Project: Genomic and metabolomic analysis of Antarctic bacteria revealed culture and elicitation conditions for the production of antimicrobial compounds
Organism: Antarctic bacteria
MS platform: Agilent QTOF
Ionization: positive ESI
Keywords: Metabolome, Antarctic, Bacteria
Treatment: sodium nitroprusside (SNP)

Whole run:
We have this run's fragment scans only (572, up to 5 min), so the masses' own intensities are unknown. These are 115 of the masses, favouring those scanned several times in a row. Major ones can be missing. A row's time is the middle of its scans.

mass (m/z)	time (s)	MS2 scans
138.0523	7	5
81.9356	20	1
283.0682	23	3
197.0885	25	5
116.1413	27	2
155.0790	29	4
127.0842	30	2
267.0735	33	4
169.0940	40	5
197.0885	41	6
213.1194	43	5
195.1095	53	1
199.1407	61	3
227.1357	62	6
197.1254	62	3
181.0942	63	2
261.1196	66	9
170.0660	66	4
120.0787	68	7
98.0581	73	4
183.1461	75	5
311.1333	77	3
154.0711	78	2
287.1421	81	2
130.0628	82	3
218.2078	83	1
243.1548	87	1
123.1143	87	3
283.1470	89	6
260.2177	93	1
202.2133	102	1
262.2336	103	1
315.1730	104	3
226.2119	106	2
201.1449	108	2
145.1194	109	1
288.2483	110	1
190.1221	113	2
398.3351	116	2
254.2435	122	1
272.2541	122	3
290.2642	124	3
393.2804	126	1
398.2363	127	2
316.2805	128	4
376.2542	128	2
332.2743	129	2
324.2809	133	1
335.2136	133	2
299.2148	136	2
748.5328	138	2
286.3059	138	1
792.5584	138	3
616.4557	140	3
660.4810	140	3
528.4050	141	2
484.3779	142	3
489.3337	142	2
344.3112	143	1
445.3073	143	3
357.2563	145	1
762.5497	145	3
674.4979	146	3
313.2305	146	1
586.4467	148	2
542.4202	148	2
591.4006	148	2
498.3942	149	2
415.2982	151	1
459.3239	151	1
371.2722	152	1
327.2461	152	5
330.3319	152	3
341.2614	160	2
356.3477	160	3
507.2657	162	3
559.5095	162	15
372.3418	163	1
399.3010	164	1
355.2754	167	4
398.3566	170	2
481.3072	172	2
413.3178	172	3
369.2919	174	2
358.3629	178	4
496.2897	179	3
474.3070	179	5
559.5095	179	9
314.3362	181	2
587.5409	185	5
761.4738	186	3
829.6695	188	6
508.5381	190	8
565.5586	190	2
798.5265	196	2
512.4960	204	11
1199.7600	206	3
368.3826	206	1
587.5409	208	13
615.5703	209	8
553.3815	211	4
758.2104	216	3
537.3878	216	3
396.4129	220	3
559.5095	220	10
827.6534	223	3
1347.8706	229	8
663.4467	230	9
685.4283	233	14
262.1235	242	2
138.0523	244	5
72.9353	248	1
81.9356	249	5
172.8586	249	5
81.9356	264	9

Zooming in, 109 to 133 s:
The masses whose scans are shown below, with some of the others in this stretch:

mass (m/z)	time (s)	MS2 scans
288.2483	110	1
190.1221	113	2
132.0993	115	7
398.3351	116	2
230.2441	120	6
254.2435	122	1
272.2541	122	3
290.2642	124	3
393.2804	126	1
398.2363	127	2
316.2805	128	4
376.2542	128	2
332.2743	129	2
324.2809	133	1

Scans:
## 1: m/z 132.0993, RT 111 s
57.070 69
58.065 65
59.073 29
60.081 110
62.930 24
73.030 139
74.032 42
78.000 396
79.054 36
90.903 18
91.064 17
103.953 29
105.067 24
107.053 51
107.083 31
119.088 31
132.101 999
Likely formula C6H13NO2 ([M+H]+, ion C6H14NO2+).

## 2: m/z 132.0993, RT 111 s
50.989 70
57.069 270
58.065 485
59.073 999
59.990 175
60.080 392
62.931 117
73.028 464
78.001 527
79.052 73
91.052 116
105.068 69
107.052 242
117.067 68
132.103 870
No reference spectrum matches. Formula: undetermined. Fragments with one fitting formula: 60.080 C3H10N+, 58.065 C3H8N+.

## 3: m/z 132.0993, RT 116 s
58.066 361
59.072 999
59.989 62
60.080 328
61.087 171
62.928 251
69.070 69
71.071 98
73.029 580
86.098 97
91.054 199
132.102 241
Likely formula C6H13NO2 ([M+H]+, ion C6H14NO2+).
Fragment ions:
- 58.066 C3H8N+ loss of C3H6O2
- 60.080 C3H10N+ loss of C3H4O2
- 69.070 C5H9+ loss of CH5NO2
- 73.029 C3H5O2+ loss of C3H9N
- 86.098 C5H12N+ loss of CH2O2
- 132.102 C6H14NO2+ (precursor)

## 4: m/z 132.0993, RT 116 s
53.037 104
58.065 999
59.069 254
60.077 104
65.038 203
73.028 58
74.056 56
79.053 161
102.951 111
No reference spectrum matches. Formula: undetermined. Fragments with one fitting formula: 58.065 C3H8N+.

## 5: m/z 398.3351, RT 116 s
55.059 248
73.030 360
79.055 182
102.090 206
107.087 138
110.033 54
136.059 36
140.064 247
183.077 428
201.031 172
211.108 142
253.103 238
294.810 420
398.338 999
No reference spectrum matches. Formula: undetermined. Fragments with one fitting formula: 110.033 C4H4N3O+, 107.087 C8H11+, 79.055 C6H7+.

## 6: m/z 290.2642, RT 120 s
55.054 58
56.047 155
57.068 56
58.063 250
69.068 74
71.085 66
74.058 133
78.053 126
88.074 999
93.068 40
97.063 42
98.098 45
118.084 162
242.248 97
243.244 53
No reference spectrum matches. Formula: undetermined. Fragments with one fitting formula: 88.074 C4H10NO+, 78.053 C2H8NO2+, 74.058 C3H8NO+, 71.085 C5H11+, 55.054 C4H7+.

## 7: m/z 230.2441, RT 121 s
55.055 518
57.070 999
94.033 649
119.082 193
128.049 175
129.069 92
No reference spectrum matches. Formula: undetermined.

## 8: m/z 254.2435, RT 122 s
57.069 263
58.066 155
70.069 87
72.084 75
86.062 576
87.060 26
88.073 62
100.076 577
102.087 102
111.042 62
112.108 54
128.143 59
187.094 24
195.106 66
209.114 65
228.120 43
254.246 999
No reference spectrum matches. Formula: undetermined.

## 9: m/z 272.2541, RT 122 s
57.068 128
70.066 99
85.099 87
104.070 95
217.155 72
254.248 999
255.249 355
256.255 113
Tentative composition C16H34NO2+.
Fragment ions:
- 57.068 C4H9+
- 70.066 C4H8N+
- 85.099 C6H13+ loss of C10H21NO2
- 104.070 C4H10NO2+ loss of C12H24
- 254.248 C16H32NO+ loss of H2O

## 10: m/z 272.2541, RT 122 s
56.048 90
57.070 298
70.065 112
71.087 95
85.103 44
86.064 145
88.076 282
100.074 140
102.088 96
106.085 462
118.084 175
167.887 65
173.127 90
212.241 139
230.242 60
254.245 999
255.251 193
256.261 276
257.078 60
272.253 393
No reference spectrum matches. Formula: undetermined. Precursor loses H2O to 254.245. Fragments with one fitting formula: 70.065 C4H8N+, 57.070 C4H9+, 56.048 C3H6N+.

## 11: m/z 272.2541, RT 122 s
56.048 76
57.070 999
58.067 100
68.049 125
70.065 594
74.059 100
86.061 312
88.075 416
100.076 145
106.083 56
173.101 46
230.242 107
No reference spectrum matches. Formula: undetermined. Fragments with one fitting formula: 70.065 C4H8N+, 57.070 C4H9+, 56.048 C3H6N+. Often a marker: 70.065 (proline immonium); isomers are possible.

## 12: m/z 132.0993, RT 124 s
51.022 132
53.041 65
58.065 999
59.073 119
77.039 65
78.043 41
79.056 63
Likely formula C6H13NO2 ([M+H]+, ion C6H14NO2+).
Candidates for C6H13NO2 [M+H]+, with the chance of each:
- Alanine betaine, CC(C(=O)[O-])[N+](C)(C)C (10%)
- not listed (90%)
Fragment ions:
- 51.022 C4H3+
- 58.065 C3H8N+ loss of C3H6O2

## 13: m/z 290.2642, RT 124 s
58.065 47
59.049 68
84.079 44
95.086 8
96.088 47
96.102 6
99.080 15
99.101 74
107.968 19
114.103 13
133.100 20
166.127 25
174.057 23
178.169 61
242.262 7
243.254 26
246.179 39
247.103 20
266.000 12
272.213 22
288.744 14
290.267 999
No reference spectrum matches. Formula: undetermined. Fragments with one fitting formula: 84.079 C5H10N+, 59.049 C3H7O+, 58.065 C3H8N+. Often a marker: 84.079 (lysine or pipecolate immonium); isomers are possible.

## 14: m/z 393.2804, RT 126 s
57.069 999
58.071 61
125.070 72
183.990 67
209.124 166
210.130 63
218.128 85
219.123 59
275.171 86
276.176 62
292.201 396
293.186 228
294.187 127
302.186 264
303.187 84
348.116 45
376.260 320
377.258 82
[M+NH4]+ of C21H33N3O3; best candidate, uncertain: CC(C)(C)C(=O)Nc1cc(NC(=O)C(C)(C)C)cc(NC(=O)C(C)(C)C)c1.
Candidates for C21H33N3O3 [M+NH4]+, with the chance of each:
- CC(C)(C)C(=O)Nc1cc(NC(=O)C(C)(C)C)cc(NC(=O)C(C)(C)C)c1 (69%)
- CC(C)(C)C(=O)Nc1cccc(NC(=O)C(C)(C)C)c1NC(=O)C(C)(C)C (4%)
- not listed (27%)
Fragment ions:
- 57.069 C4H9+
- 125.070 C6H9N2O+
- 218.128 C12H16N3O+ loss of C9H21NO2
- 219.123 C11H15N4O+ loss of C10H22O2
- 292.201 C16H26N3O2+ loss of C5H11NO
- 293.186 C16H25N2O3+ loss of C5H12N2
- 376.260 C21H34N3O3+ loss of NH3

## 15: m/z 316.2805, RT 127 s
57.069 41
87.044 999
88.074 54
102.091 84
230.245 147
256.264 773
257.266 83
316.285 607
[M+H]+ of C18H37NO3; a weak lead is 2-[dodecyl(2-hydroxyethyl)amino]ethyl acetate, CCCCCCCCCCCCN(CCO)CCOC(C)=O or something close to it.
Fragment ions:
- 57.069 C4H9+
- 87.044 C4H7O2+
- 88.074 C4H10NO+
- 102.091 C5H12NO+
- 230.245 C14H32NO+ loss of C4H6O2
- 256.264 C16H34NO+ loss of C2H4O2
- 316.285 C18H38NO3+ (precursor)

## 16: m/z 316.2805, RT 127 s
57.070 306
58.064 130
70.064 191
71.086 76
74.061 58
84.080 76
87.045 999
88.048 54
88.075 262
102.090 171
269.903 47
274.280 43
Tentative composition C18H38NO3+. A better scan would help confirm this.
Fragment ions:
- 57.070 C4H9+
- 58.064 C3H8N+
- 70.064 C4H8N+
- 71.086 C5H11+
- 74.061 C3H8NO+
- 84.080 C5H10N+
- 87.045 C4H7O2+
- 88.075 C4H10NO+
- 102.090 C5H12NO+

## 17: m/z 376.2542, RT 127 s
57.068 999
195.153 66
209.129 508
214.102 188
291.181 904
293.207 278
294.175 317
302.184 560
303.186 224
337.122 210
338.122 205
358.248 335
Appears at about the same time as scan 14, and the two masses fit one molecule, C21H33N3O3, as [M+NH4]+ there and [M+H]+ here. So this ion is probably C21H34N3O3+.
Fragment ions:
- 209.129 C11H17N2O2+ loss of C10H17NO
- 302.184 C17H24N3O2+ loss of C4H10O
- 358.248 C21H32N3O2+ loss of H2O

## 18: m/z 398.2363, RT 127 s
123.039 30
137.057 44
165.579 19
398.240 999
Appears at about the same time as scan 14, and the two masses fit one molecule, C21H33N3O3, as [M+NH4]+ there and [M+Na]+ here. The ion is then C21H33N3NaO3+.
Fragment ions:
- 137.057 C6H10NaO2+
- 398.240 C21H33N3NaO3+ (precursor)

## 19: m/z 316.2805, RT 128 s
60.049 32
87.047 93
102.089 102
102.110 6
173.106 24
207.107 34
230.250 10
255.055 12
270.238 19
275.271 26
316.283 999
Ion formula C18H38NO3+; adduct and structure open. A better scan would help confirm this.

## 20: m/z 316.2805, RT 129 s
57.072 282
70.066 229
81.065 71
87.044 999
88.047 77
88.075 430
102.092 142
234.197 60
Ion formula C18H38NO3+; adduct and structure open. A better scan would help confirm this.
Fragment ions:
- 70.066 C4H8N+
- 87.044 C4H7O2+
- 88.075 C4H10NO+
- 102.092 C5H12NO+

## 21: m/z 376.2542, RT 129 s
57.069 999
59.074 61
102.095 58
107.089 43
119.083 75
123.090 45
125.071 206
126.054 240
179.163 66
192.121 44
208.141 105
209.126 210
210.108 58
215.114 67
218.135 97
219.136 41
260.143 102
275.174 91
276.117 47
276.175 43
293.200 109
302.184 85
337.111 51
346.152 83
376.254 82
Appears at about the same time as scan 14, and together they fit one molecule, C21H33N3O3, as [M+NH4]+ there and [M+H]+ here. [M+H]+ of C21H33N3O3; best candidate, uncertain: CC(C)(C)C(=O)Nc1cc(NC(=O)C(C)(C)C)cc(NC(=O)C(C)(C)C)c1. A better scan would help confirm this.
Candidates for C21H33N3O3 [M+H]+, with the chance of each:
- CC(C)(C)C(=O)Nc1cc(NC(=O)C(C)(C)C)cc(NC(=O)C(C)(C)C)c1 (60%)
- not listed (40%)
Fragment ions:
- 57.069 C4H9+
- 119.083 C4H11N2O2+
- 123.090 C7H11N2+
- 125.071 C6H9N2O+
- 126.054 C6H8NO2+
- 209.126 C11H17N2O2+ loss of C10H17NO
- 275.174 C16H23N2O2+ loss of C5H11NO
- 293.200 C20H25N2+
- 302.184 C17H24N3O2+ loss of C4H10O

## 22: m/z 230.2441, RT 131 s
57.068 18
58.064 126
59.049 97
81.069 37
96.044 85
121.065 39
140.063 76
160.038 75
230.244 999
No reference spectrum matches. Formula: undetermined. Fragments with one fitting formula: 57.068 C4H9+.

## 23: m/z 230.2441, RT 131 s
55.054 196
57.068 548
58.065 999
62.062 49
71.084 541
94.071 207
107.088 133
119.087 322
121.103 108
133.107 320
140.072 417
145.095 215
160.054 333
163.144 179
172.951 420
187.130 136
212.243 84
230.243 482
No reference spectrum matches. Formula: undetermined.

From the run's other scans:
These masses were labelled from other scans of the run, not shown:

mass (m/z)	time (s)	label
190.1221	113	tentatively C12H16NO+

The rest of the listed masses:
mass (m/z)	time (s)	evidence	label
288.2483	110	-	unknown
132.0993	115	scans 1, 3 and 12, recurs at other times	probably C6H13NO2 [M+H]+ (perhaps background, or a peak's tail)
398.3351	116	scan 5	unknown
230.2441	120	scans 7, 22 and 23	unknown
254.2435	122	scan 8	unknown
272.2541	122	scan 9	tentatively C16H34NO2+
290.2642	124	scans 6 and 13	unknown
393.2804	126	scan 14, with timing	probably [M+NH4]+ of the molecule that gives 376.2542 (C21H33N3O3), usually a lab contaminant
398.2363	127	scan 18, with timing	probably [M+Na]+ of the molecule that gives 376.2542 (C21H33N3O3), usually a lab contaminant
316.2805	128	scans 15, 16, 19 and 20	tentatively 2-[dodecyl(2-hydroxyethyl)amino]ethyl acetate or an isomer, C18H37NO3 [M+H]+, usually a lab contaminant
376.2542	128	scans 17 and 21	tentatively CC(C)(C)C(=O)Nc1cc(NC(=O)C(C)(C)C)cc(NC(=O)C(C)(C)C)c1, C21H33N3O3 [M+H]+, usually a lab contaminant
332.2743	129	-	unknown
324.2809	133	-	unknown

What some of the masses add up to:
- At 128 s, 3 masses probably come from one molecule, tentatively CC(C)(C)C(=O)Nc1cc(NC(=O)C(C)(C)C)cc(NC(=O)C(C)(C)C)c1 (C21H33N3O3), usually a lab contaminant: 376.2542 [M+H]+, 398.2363 [M+Na]+ and 393.2804 [M+NH4]+.